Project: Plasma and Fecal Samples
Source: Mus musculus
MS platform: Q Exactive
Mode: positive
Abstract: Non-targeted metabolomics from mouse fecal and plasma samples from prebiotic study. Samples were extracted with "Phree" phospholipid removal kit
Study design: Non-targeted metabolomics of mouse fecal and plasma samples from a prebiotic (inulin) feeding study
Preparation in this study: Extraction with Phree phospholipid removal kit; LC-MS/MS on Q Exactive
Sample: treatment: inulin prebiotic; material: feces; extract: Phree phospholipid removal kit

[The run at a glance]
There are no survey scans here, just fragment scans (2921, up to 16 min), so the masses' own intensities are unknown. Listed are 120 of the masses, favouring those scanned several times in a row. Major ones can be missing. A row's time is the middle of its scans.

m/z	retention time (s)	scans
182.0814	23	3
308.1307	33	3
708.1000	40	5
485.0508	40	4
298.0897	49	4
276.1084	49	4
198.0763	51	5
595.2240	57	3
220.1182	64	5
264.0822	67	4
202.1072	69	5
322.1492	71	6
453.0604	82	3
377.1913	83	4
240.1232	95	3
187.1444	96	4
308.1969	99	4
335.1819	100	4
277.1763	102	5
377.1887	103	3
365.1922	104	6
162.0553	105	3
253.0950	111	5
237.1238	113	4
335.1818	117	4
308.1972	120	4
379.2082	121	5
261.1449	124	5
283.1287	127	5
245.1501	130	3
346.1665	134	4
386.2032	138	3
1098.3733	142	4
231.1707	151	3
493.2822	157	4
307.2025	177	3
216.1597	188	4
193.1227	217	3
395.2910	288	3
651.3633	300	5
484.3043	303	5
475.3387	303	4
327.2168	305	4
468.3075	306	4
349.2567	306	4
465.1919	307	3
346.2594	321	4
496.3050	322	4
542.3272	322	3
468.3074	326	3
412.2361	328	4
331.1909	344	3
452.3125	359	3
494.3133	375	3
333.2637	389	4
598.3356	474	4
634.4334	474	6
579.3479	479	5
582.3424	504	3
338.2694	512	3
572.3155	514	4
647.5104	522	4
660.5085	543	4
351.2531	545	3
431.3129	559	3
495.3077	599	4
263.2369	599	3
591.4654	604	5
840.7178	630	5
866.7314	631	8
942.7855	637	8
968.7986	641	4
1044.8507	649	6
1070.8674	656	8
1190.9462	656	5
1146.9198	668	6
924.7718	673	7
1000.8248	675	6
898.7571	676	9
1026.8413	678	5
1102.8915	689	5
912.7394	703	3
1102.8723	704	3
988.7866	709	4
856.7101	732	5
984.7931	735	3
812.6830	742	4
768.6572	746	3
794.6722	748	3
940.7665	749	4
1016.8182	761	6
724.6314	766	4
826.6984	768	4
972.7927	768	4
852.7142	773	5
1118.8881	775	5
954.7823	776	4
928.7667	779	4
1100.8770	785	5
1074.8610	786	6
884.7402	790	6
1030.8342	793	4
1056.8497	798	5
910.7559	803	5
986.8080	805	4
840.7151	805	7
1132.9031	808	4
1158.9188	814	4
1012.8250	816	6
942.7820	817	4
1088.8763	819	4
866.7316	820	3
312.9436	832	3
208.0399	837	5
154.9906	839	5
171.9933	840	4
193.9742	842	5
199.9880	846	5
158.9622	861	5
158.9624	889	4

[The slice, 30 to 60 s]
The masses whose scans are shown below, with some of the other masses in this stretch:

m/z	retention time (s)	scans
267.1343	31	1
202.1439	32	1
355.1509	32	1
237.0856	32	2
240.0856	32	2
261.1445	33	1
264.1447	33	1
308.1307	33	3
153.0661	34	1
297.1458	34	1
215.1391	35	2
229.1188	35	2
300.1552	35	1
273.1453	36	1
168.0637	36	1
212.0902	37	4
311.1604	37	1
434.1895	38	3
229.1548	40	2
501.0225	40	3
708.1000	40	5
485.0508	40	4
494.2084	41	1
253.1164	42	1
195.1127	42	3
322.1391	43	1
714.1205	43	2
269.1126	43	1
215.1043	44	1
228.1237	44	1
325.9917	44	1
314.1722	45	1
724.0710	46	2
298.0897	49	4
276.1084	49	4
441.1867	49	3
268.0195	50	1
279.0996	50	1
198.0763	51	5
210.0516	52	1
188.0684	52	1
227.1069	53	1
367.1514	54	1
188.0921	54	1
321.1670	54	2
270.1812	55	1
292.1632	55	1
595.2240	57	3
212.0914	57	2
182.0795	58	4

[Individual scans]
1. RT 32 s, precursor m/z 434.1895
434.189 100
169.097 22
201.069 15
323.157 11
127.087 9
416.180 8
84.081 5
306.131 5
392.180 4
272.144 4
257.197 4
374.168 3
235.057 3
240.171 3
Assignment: Likely formula C17H31N5O4S2 ([M+H]+, ion C17H32N5O4S2+). Confidence 0.85. Likely class: Carboxylic acids and derivatives.
Annotated peaks: 84.081 = C5H10N+; 127.087 = C6H11N2O+; 169.097 = C8H13N2O2+; 240.171 = C12H22N3O2+; 257.197 = C12H25N4O2+; 272.144 = C12H22N3O2S+; 306.131 = C12H24N3O2S2+; 323.157 = C12H27N4O2S2+; 374.168 = C15H28N5O2S2+ (C2H4O2 lost); 392.180 = C15H30N5O3S2+ (C2H2O lost); 416.180 = C17H30N5O3S2+ (H2O lost); 434.189 = C17H32N5O4S2+ (precursor)

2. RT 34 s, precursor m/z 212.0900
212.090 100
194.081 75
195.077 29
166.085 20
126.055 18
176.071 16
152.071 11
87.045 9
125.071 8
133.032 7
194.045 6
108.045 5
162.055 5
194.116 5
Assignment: Best ion formula, uncertain: C8H15NNaO4+. Another ion of the same compound would help confirm this.

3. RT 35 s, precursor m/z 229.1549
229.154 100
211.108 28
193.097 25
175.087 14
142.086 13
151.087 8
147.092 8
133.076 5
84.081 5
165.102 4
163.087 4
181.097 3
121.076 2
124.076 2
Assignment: Ion formula C11H21N2O3+; adduct and structure open.

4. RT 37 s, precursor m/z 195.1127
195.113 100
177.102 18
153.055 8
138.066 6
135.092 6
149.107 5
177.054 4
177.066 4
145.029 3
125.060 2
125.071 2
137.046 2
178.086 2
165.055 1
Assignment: Likely formula C10H14N2O2 ([M+H]+, ion C10H15N2O2+). Confidence 0.73.
Annotated peaks: 125.060 = C7H9O2+ (C3H6N2 lost); 125.071 = C6H9N2O+ (C4H6O lost); 135.092 = C8H11N2+ (C2H4O2 lost); 149.107 = C9H13N2+ (CH2O2 lost); 177.102 = C10H13N2O+ (H2O lost); 178.086 = C10H12NO2+ (NH3 lost); 195.113 = C10H15N2O2+ (precursor)
Candidates for C10H14N2O2 [M+H]+, with the chance of each: 3-(4,5,6,7-tetrahydro-1H-indazol-3-yl)propanoic acid, O=C(O)CCc1n[nH]c2c1CCCC2 0.16; 3-(4,5,6,7-tetrahydro-1H-benzimidazol-2-yl)propanoic acid, O=C(O)CCc1nc2c([nH]1)CCCC2 0.10; Laccarin, CC(O)=C1C(O)=NC2C1=NCCC2C 0.05; something else 0.69

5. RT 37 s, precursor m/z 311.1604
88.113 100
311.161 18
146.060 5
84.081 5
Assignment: Likely formula C15H22N2O5 ([M+H]+, ion C15H23N2O5+). Confidence 0.78.
Annotated peaks: 84.081 = C5H10N+; 88.113 = C5H14N+; 146.060 = C9H8NO+; 311.161 = C15H23N2O5+ (precursor)
Candidates for C15H22N2O5 [M+H]+, with the chance of each: NCCCCC(NC(Cc1ccc(O)cc1)C(=O)O)C(=O)O 0.40; NC(CCCCNC(Cc1ccc(O)cc1)C(=O)O)C(=O)O 0.23; something else 0.37

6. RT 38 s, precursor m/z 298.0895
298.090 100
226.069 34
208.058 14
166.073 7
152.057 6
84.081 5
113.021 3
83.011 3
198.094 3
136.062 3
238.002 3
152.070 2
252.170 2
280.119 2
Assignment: Likely formula C11H17NO7 ([M+Na]+, ion C11H17NNaO7+). Confidence 0.98.
Annotated peaks: 83.011 = C2H4NaO2+; 84.081 = C5H10N+; 113.021 = C3H6NaO3+; 152.070 = C8H10NO2+; 208.058 = C8H11NNaO4+ (C3H6O3 lost); 226.069 = C8H13NNaO5+ (C3H4O2 lost); 298.090 = C11H17NNaO7+ (precursor)
Candidates for C11H17NO7 [M+Na]+, with the chance of each: CC(O)=NC1C2OCC(O2)C(O)C1OC(C)C(=O)O 0.28; CC(=O)NC1C2COC(O2)C(O)C1OC(C)C(=O)O 0.08; C=CC(=O)N(C(C)=O)C1C(O)OC(CO)C(O)C1O 0.06; something else 0.58

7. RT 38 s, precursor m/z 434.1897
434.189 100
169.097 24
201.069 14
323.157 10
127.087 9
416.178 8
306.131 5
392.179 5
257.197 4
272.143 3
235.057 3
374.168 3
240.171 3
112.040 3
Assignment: Likely formula C17H31N5O4S2 ([M+H]+, ion C17H32N5O4S2+). Confidence 0.86. Likely class: Carboxylic acids and derivatives.
Annotated peaks: 112.040 = C5H6NO2+; 127.087 = C6H11N2O+; 169.097 = C8H13N2O2+; 240.171 = C12H22N3O2+; 257.197 = C12H25N4O2+; 272.143 = C12H22N3O2S+; 306.131 = C12H24N3O2S2+; 323.157 = C12H27N4O2S2+; 374.168 = C15H28N5O2S2+ (C2H4O2 lost); 392.179 = C15H30N5O3S2+ (C2H2O lost); 416.178 = C17H30N5O3S2+ (H2O lost); 434.189 = C17H32N5O4S2+ (precursor)

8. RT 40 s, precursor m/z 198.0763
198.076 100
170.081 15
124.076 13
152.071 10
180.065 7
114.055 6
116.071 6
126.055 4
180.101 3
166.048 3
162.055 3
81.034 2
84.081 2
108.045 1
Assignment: Ion formula C9H12NO4+; adduct and structure open. Confidence 1.00.
Annotated peaks: 81.034 = C5H5O+; 84.081 = C5H10N+; 108.045 = C6H6NO+ (C3H6O3 lost); 114.055 = C5H8NO2+ (C4H4O2 lost); 116.071 = C5H10NO2+ (C4H2O2 lost); 124.076 = C7H10NO+ (C2H2O3 lost); 126.055 = C6H8NO2+ (C3H4O2 lost); 152.071 = C8H10NO2+ (CH2O2 lost); 162.055 = C9H8NO2+ (2 H2O lost); 170.081 = C8H12NO3+ (CO lost); 180.065 = C9H10NO3+ (H2O lost); 198.076 = C9H12NO4+ (precursor)

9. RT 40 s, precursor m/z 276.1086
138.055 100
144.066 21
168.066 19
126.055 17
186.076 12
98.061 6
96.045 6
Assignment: Comes out with scan 6, and the two masses fit one molecule, C11H17NO7, as [M+Na]+ there and [M+H]+ here. From this scan alone: [M+H-H2O]+ of C11H19NO8, probably N-Acetylmuramic Acid, CC(=O)NC1C(O)OC(CO)C(O)C1OC(C)C(=O)O. Confidence 0.77. Likely class: Organooxygen compounds.
Annotated peaks: 96.045 = C5H6NO+; 98.061 = C5H8NO+; 126.055 = C6H8NO2+; 138.055 = C7H8NO2+; 144.066 = C6H10NO3+; 168.066 = C8H10NO3+; 186.076 = C8H12NO4+ (C3H6O3 lost)
Candidates, with the chance of each: N-Acetylmuramic Acid, CC(=O)NC1C(O)OC(CO)C(O)C1OC(C)C(=O)O as [M+H-H2O]+ 0.77; CC(O)=NC1C2OCC(O2)C(O)C1OC(C)C(=O)O as [M+H]+ 0.13; something else 0.10

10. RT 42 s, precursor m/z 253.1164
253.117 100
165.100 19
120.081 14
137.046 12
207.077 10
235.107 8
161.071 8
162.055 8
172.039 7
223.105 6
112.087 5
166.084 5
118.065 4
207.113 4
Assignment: Tentatively N,N'-Diacetyl-lysine, CC(=O)NCCCCC(NC(C)=O)C(=O)O (C10H18N2O4, [M+Na]+). Confidence 0.59. Likely class: Carboxylic acids and derivatives. This scan alone may not settle the call.
Annotated peaks: 118.065 = C8H8N+; 120.081 = C8H10N+; 161.071 = C9H9N2O+; 162.055 = C9H8NO2+; 165.100 = C7H14N2NaO+ (C3H4O3 lost); 166.084 = C7H13NNaO2+ (C3H5NO2 lost); 223.105 = C9H16N2NaO3+ (CH2O lost); 253.117 = C10H18N2NaO4+ (precursor)
Candidates for C10H18N2O4 [M+Na]+, with the chance of each: N,N'-Diacetyl-lysine, CC(=O)NCCCCC(NC(C)=O)C(=O)O 0.59; something else 0.41

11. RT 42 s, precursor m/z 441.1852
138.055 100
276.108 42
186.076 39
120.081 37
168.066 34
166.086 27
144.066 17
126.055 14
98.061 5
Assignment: Likely formula C20H28N2O9 ([M+H]+, ion C20H29N2O9+). Confidence 1.00.
Annotated peaks: 98.061 = C5H8NO+; 120.081 = C8H10N+; 126.055 = C6H8NO2+; 138.055 = C7H8NO2+; 144.066 = C6H10NO3+; 166.086 = C9H12NO2+; 168.066 = C8H10NO3+; 186.076 = C8H12NO4+; 276.108 = C11H18NO7+

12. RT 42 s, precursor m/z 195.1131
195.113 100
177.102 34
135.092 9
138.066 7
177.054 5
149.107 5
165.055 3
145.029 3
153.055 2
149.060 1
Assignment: Likely formula C10H14N2O2 ([M+H]+, ion C10H15N2O2+). Confidence 0.73.
Annotated peaks: 135.092 = C8H11N2+ (C2H4O2 lost); 149.060 = C9H9O2+ (CH6N2 lost); 149.107 = C9H13N2+ (CH2O2 lost); 177.102 = C10H13N2O+ (H2O lost); 195.113 = C10H15N2O2+ (precursor)
Candidates for C10H14N2O2 [M+H]+, with the chance of each: 3-(4,5,6,7-tetrahydro-1H-indazol-3-yl)propanoic acid, O=C(O)CCc1n[nH]c2c1CCCC2 0.16; 3-(4,5,6,7-tetrahydro-1H-benzimidazol-2-yl)propanoic acid, O=C(O)CCc1nc2c([nH]1)CCCC2 0.10; Laccarin, CC(O)=C1C(O)=NC2C1=NCCC2C 0.05; something else 0.69

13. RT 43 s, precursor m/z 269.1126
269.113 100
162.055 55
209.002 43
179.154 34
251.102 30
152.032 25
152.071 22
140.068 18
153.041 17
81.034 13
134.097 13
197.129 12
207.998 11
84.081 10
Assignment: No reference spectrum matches. No confident formula. Precursor loses H2O to 251.102. Small ions: 134.097 C9H12N+, 84.081 C5H10N+, 81.034 C5H5O+.

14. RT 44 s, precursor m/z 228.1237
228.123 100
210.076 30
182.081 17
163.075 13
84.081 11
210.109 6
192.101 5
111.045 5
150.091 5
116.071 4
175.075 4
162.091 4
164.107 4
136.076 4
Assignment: Ion formula C11H18NO4+; adduct and structure open. Confidence 0.99.
Annotated peaks: 84.081 = C5H10N+; 111.045 = C6H7O2+; 116.071 = C5H10NO2+; 136.076 = C8H10NO+ (C3H8O3 lost); 150.091 = C9H12NO+ (C2H6O3 lost); 162.091 = C10H12NO+; 163.075 = C10H11O2+; 164.107 = C10H14NO+ (CH2O2 + H2O lost); 175.075 = C11H11O2+ (2 H2O + NH3 lost); 182.081 = C9H12NO3+ (C2H6O lost); 192.101 = C11H14NO2+ (2 H2O lost); 228.123 = C11H18NO4+ (precursor)

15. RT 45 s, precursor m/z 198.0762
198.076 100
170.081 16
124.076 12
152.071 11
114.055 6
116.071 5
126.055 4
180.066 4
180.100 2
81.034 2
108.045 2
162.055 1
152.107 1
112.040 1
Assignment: Ion formula C9H12NO4+; adduct and structure open. Confidence 1.00.
Annotated peaks: 81.034 = C5H5O+; 108.045 = C6H6NO+ (C3H6O3 lost); 112.040 = C5H6NO2+ (C4H6O2 lost); 114.055 = C5H8NO2+ (C4H4O2 lost); 116.071 = C5H10NO2+ (C4H2O2 lost); 124.076 = C7H10NO+ (C2H2O3 lost); 126.055 = C6H8NO2+ (C3H4O2 lost); 152.071 = C8H10NO2+ (CH2O2 lost); 162.055 = C9H8NO2+ (2 H2O lost); 170.081 = C8H12NO3+ (CO lost); 180.066 = C9H10NO3+ (H2O lost); 198.076 = C9H12NO4+ (precursor)

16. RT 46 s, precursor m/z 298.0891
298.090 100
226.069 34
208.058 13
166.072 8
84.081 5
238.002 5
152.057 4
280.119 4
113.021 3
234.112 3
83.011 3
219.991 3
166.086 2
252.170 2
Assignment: Likely formula C11H17NO7 ([M+Na]+, ion C11H17NNaO7+). Confidence 0.98.
Annotated peaks: 83.011 = C2H4NaO2+; 84.081 = C5H10N+; 113.021 = C3H6NaO3+; 166.086 = C9H12NO2+; 208.058 = C8H11NNaO4+ (C3H6O3 lost); 226.069 = C8H13NNaO5+ (C3H4O2 lost); 298.090 = C11H17NNaO7+ (precursor)
Candidates for C11H17NO7 [M+Na]+, with the chance of each: CC(O)=NC1C2OCC(O2)C(O)C1OC(C)C(=O)O 0.28; CC(=O)NC1C2COC(O2)C(O)C1OC(C)C(=O)O 0.08; C=CC(=O)N(C(C)=O)C1C(O)OC(CO)C(O)C1O 0.06; something else 0.58

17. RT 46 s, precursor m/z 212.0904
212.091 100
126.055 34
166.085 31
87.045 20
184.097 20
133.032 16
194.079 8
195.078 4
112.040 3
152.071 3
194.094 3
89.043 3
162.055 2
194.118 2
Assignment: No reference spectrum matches. No confident formula. Precursor loses CO to 184.097, CH2O2 to 166.085. Small ions: 126.055 C6H8NO2+, 112.040 C5H6NO2+, 87.045 C4H7O2+.

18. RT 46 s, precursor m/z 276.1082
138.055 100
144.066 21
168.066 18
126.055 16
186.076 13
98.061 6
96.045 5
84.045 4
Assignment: Elutes with scan 6, and the two masses fit one molecule, C11H17NO7, as [M+Na]+ there and [M+H]+ here. That would make the ion C11H18NO7+.
Annotated peaks: 84.045 = C4H6NO+; 96.045 = C5H6NO+; 98.061 = C5H8NO+; 126.055 = C6H8NO2+; 138.055 = C7H8NO2+; 144.066 = C6H10NO3+; 168.066 = C8H10NO3+; 186.076 = C8H12NO4+ (C3H6O3 lost)

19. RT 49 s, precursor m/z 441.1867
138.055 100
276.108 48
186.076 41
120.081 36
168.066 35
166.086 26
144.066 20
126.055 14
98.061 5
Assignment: Likely formula C20H28N2O9 ([M+H]+, ion C20H29N2O9+). Confidence 1.00.
Annotated peaks: 98.061 = C5H8NO+; 120.081 = C8H10N+; 126.055 = C6H8NO2+; 138.055 = C7H8NO2+; 144.066 = C6H10NO3+; 166.086 = C9H12NO2+; 168.066 = C8H10NO3+; 186.076 = C8H12NO4+; 276.108 = C11H18NO7+

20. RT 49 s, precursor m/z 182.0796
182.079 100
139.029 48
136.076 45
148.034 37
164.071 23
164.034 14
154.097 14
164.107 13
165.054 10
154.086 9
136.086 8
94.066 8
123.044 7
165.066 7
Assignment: Best ion formula, uncertain: C7H13NNaO3+. The call may need more than this one scan.

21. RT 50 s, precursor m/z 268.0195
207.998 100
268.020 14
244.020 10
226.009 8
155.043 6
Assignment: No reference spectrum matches. Candidate ion formulas, none certain: C9H6N3O7+ 0.73. Top candidate: [M+H]+ of C9H5N3O7. Precursor loses C2H4O2 to 207.998.

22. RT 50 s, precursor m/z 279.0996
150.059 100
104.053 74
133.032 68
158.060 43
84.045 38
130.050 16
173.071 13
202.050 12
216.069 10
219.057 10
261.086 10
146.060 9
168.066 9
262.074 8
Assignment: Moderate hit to gamma-Glutamylmethionine, CSCCC(NC(=O)CCC(N)C(=O)O)C(=O)O; C10H18N2O5S as [M+H]+. The formula is firmer than the structure. Compound class: Carboxylic acids and derivatives.
Annotated peaks: 84.045 = C4H6NO+; 104.053 = C4H10NS+; 130.050 = C5H8NO3+; 133.032 = C5H9O2S+; 150.059 = C5H12NO2S+; 168.066 = C8H10NO3+; 216.069 = C9H14NO3S+ (CH5NO2 lost); 262.074 = C10H16NO5S+ (NH3 lost)

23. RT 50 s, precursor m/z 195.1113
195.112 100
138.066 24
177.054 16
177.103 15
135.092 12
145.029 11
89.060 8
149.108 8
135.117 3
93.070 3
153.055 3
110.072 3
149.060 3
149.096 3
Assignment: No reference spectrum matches. No confident formula. Small ions: 149.108 C9H13N2+, 138.066 C6H8N3O+, 135.092 C8H11N2+, 89.060 C4H9O2+.

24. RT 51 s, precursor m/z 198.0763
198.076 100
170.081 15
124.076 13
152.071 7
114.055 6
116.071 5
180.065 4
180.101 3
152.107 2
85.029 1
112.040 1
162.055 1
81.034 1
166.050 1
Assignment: Ion formula C9H12NO4+; adduct and structure open. Confidence 1.00.
Annotated peaks: 81.034 = C5H5O+; 85.029 = C4H5O2+; 112.040 = C5H6NO2+ (C4H6O2 lost); 114.055 = C5H8NO2+ (C4H4O2 lost); 116.071 = C5H10NO2+ (C4H2O2 lost); 124.076 = C7H10NO+ (C2H2O3 lost); 152.071 = C8H10NO2+ (CH2O2 lost); 162.055 = C9H8NO2+ (2 H2O lost); 166.050 = C8H8NO3+ (CH4O lost); 170.081 = C8H12NO3+ (CO lost); 180.065 = C9H10NO3+ (H2O lost); 198.076 = C9H12NO4+ (precursor)
Candidates for C9H13NO5 [M+H-H2O]+, with the chance of each: Succinyl-L-proline, O=C(O)CCC(=O)N1CCCC1C(=O)O 0.19; something else 0.81

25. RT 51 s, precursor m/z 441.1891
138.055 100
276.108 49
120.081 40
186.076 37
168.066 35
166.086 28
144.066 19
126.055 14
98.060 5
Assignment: Likely formula C20H28N2O9 ([M+H]+, ion C20H29N2O9+). Confidence 1.00.
Annotated peaks: 98.060 = C5H8NO+; 120.081 = C8H10N+; 126.055 = C6H8NO2+; 138.055 = C7H8NO2+; 144.066 = C6H10NO3+; 166.086 = C9H12NO2+; 168.066 = C8H10NO3+; 186.076 = C8H12NO4+; 276.108 = C11H18NO7+

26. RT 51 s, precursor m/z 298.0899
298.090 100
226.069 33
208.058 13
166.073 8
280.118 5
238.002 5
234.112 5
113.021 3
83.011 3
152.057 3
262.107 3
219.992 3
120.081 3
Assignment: Likely formula C11H17NO7 ([M+Na]+, ion C11H17NNaO7+). Confidence 0.98.
Annotated peaks: 83.011 = C2H4NaO2+; 113.021 = C3H6NaO3+; 120.081 = C8H10N+; 152.057 = C4H10NO5+; 208.058 = C8H11NNaO4+ (C3H6O3 lost); 226.069 = C8H13NNaO5+ (C3H4O2 lost); 298.090 = C11H17NNaO7+ (precursor)
Candidates for C11H17NO7 [M+Na]+, with the chance of each: CC(O)=NC1C2OCC(O2)C(O)C1OC(C)C(=O)O 0.28; CC(=O)NC1C2COC(O2)C(O)C1OC(C)C(=O)O 0.08; C=CC(=O)N(C(C)=O)C1C(O)OC(CO)C(O)C1O 0.06; something else 0.58

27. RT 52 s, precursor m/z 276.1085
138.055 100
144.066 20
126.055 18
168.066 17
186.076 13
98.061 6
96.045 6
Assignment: This mass peaks at the same time as that of scan 6, and together they fit one molecule, C11H17NO7, as [M+Na]+ there and [M+H]+ here. From this scan alone: [M+H-H2O]+ of C11H19NO8, probably N-Acetylmuramic Acid, CC(=O)NC1C(O)OC(CO)C(O)C1OC(C)C(=O)O. Confidence 0.77. Likely class: Organooxygen compounds.
Annotated peaks: 96.045 = C5H6NO+; 98.061 = C5H8NO+; 126.055 = C6H8NO2+; 138.055 = C7H8NO2+; 144.066 = C6H10NO3+; 168.066 = C8H10NO3+; 186.076 = C8H12NO4+ (C3H6O3 lost)
Candidates, with the chance of each: N-Acetylmuramic Acid, CC(=O)NC1C(O)OC(CO)C(O)C1OC(C)C(=O)O as [M+H-H2O]+ 0.77; CC(O)=NC1C2OCC(O2)C(O)C1OC(C)C(=O)O as [M+H]+ 0.13; something else 0.10

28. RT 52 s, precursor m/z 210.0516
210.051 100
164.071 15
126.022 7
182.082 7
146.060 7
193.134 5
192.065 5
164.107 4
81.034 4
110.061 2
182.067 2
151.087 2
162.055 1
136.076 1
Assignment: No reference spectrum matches. No confident formula. Small ions: 110.061 C6H8NO+, 81.034 C5H5O+.

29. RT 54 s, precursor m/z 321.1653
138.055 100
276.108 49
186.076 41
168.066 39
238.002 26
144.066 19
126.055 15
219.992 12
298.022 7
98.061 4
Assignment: Ion formula C13H25N2O7+; adduct and structure open. Confidence 1.00. Likely class: Organooxygen compounds.
Annotated peaks: 98.061 = C5H8NO+; 126.055 = C6H8NO2+; 138.055 = C7H8NO2+; 144.066 = C6H10NO3+; 168.066 = C8H10NO3+; 186.076 = C8H12NO4+; 276.108 = C11H18NO7+ (C2H7N lost)

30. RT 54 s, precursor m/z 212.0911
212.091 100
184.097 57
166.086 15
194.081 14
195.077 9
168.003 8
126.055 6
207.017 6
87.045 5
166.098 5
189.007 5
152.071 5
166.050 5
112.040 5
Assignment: Likely formula C10H13NO4 ([M+H]+, ion C10H14NO4+). Confidence 0.90.
Annotated peaks: 87.045 = C4H7O2+; 112.040 = C5H6NO2+; 126.055 = C6H8NO2+ (C4H6O2 lost); 152.071 = C8H10NO2+ (C2H4O2 lost); 166.050 = C8H8NO3+ (C2H6O lost); 166.086 = C9H12NO2+ (CH2O2 lost); 184.097 = C9H14NO3+ (CO lost); 194.081 = C10H12NO3+ (H2O lost); 212.091 = C10H14NO4+ (precursor)

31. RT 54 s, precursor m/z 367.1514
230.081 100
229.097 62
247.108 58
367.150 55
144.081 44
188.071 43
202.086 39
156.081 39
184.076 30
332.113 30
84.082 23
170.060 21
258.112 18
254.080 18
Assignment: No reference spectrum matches. Candidate ion formulas, none certain: C17H23N2O7+ 0.46. Small ions: 156.081 C11H10N+, 144.081 C10H10N+, 84.082 C5H10N+.

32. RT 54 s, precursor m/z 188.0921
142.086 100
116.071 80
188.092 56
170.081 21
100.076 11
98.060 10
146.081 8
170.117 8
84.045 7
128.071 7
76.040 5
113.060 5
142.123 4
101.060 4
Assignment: Likely formula C8H13NO4 ([M+H]+, ion C8H14NO4+). Confidence 0.91. Likely class: Carboxylic acids and derivatives.
Annotated peaks: 76.040 = C2H6NO2+; 84.045 = C4H6NO+; 98.060 = C5H8NO+ (C3H6O3 lost); 100.076 = C5H10NO+ (C3H4O3 lost); 101.060 = C5H9O2+ (C3H5NO2 lost); 113.060 = C6H9O2+ (C2H5NO2 lost); 116.071 = C5H10NO2+ (C3H4O2 lost); 128.071 = C6H10NO2+ (C2H4O2 lost); 142.086 = C7H12NO2+ (CH2O2 lost); 146.081 = C6H12NO3+ (C2H2O lost); 170.081 = C8H12NO3+ (H2O lost); 188.092 = C8H14NO4+ (precursor)

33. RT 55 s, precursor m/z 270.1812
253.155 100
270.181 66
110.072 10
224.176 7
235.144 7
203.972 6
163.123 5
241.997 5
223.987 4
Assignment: Best ion formula, uncertain: C13H24N3O3+. Confidence 0.85.
Annotated peaks: 110.072 = C5H8N3+; 163.123 = C10H15N2+; 224.176 = C12H22N3O+ (CH2O2 lost); 235.144 = C13H19N2O2+ (H2O + NH3 lost); 253.155 = C13H21N2O3+ (NH3 lost); 270.181 = C13H24N3O3+ (precursor)
Candidates for C13H23N3O3 [M+H]+, with the chance of each: O=C(O)C(Cc1cnc[nH]1)NCCCCCCCO (in silico) 0.07; CC(CCCCCO)NC(Cc1cnc[nH]1)C(=O)O (in silico) 0.03; something else 0.90

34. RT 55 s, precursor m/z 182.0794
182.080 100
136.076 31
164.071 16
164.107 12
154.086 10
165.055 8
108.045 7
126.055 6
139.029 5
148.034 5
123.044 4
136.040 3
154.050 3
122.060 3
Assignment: Best ion formula, uncertain: C7H13NNaO3+. The call may need more than this one scan.

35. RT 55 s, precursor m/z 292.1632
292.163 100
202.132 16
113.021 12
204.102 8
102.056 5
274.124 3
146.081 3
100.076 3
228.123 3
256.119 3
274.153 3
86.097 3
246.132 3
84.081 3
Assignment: Best ion formula, uncertain: C13H23N3NaO3+. Another ion of the same compound would help confirm this. Confidence 0.84.
Annotated peaks: 84.081 = C5H10N+; 86.097 = C5H12N+; 100.076 = C5H10NO+; 102.056 = C4H8NO2+; 113.021 = C3H6NaO3+; 146.081 = C6H12NO3+; 202.132 = C10H17N3Na+ (C3H6O3 lost); 204.102 = C12H14NO2+; 274.153 = C13H21N3NaO2+ (H2O lost); 292.163 = C13H23N3NaO3+ (precursor)

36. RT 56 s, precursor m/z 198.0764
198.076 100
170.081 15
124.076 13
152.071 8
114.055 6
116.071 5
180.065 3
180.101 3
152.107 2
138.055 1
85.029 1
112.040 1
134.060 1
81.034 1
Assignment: Ion formula C9H12NO4+; adduct and structure open. Confidence 1.00.
Annotated peaks: 81.034 = C5H5O+; 85.029 = C4H5O2+; 112.040 = C5H6NO2+ (C4H6O2 lost); 114.055 = C5H8NO2+ (C4H4O2 lost); 116.071 = C5H10NO2+ (C4H2O2 lost); 124.076 = C7H10NO+ (C2H2O3 lost); 134.060 = C8H8NO+ (CH2O2 + H2O lost); 138.055 = C7H8NO2+ (C2H4O2 lost); 152.071 = C8H10NO2+ (CH2O2 lost); 170.081 = C8H12NO3+ (CO lost); 198.076 = C9H12NO4+ (precursor)
Candidates for C9H13NO5 [M+H-H2O]+, with the chance of each: Succinyl-L-proline, O=C(O)CCC(=O)N1CCCC1C(=O)O 0.19; something else 0.81

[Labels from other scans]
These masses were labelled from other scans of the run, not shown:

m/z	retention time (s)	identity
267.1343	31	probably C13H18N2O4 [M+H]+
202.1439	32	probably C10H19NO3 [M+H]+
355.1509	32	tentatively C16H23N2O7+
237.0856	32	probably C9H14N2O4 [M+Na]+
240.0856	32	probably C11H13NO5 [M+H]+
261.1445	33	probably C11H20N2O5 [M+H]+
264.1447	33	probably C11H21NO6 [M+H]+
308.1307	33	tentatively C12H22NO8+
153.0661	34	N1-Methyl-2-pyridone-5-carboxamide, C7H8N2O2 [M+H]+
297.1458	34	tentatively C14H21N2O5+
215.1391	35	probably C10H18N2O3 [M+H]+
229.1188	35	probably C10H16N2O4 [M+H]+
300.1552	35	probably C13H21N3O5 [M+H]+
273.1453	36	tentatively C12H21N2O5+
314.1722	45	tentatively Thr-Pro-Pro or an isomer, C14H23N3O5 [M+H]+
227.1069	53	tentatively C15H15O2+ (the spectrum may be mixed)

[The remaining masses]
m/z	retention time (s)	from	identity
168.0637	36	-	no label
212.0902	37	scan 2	tentatively C8H15NNaO4+
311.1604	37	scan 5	probably C15H22N2O5 [M+H]+
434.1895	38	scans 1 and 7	probably C17H31N5O4S2 [M+H]+
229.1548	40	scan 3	probably C11H21N2O3+
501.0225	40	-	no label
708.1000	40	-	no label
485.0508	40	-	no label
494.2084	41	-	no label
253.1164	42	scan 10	tentatively N,N'-Diacetyl-lysine, C10H18N2O4 [M+Na]+
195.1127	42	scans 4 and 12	probably C10H14N2O2 [M+H]+
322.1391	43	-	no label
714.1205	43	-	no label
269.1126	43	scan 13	no label
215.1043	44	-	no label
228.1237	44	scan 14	C11H18NO4+
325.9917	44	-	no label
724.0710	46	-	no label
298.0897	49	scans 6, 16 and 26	probably C11H17NO7 [M+Na]+
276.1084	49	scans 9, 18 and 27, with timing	likely N-Acetylmuramic Acid, C11H19NO8 [M+H-H2O]+, though it may just be [M+H]+ of the molecule that gives 298.0897 (C11H17NO7)
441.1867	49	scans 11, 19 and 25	probably C20H28N2O9 [M+H]+
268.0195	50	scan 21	no label
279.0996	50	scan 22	tentatively gamma-Glutamylmethionine or an isomer, C10H18N2O5S [M+H]+
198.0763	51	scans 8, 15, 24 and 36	C9H12NO4+
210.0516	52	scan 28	no label
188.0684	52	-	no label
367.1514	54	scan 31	no label
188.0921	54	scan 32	probably C8H13NO4 [M+H]+
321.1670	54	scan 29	C13H25N2O7+
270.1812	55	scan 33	tentatively C13H24N3O3+
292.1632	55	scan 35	tentatively C13H23N3NaO3+
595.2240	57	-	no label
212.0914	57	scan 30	probably C10H13NO4 [M+H]+
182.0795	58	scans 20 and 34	tentatively C7H13NNaO3+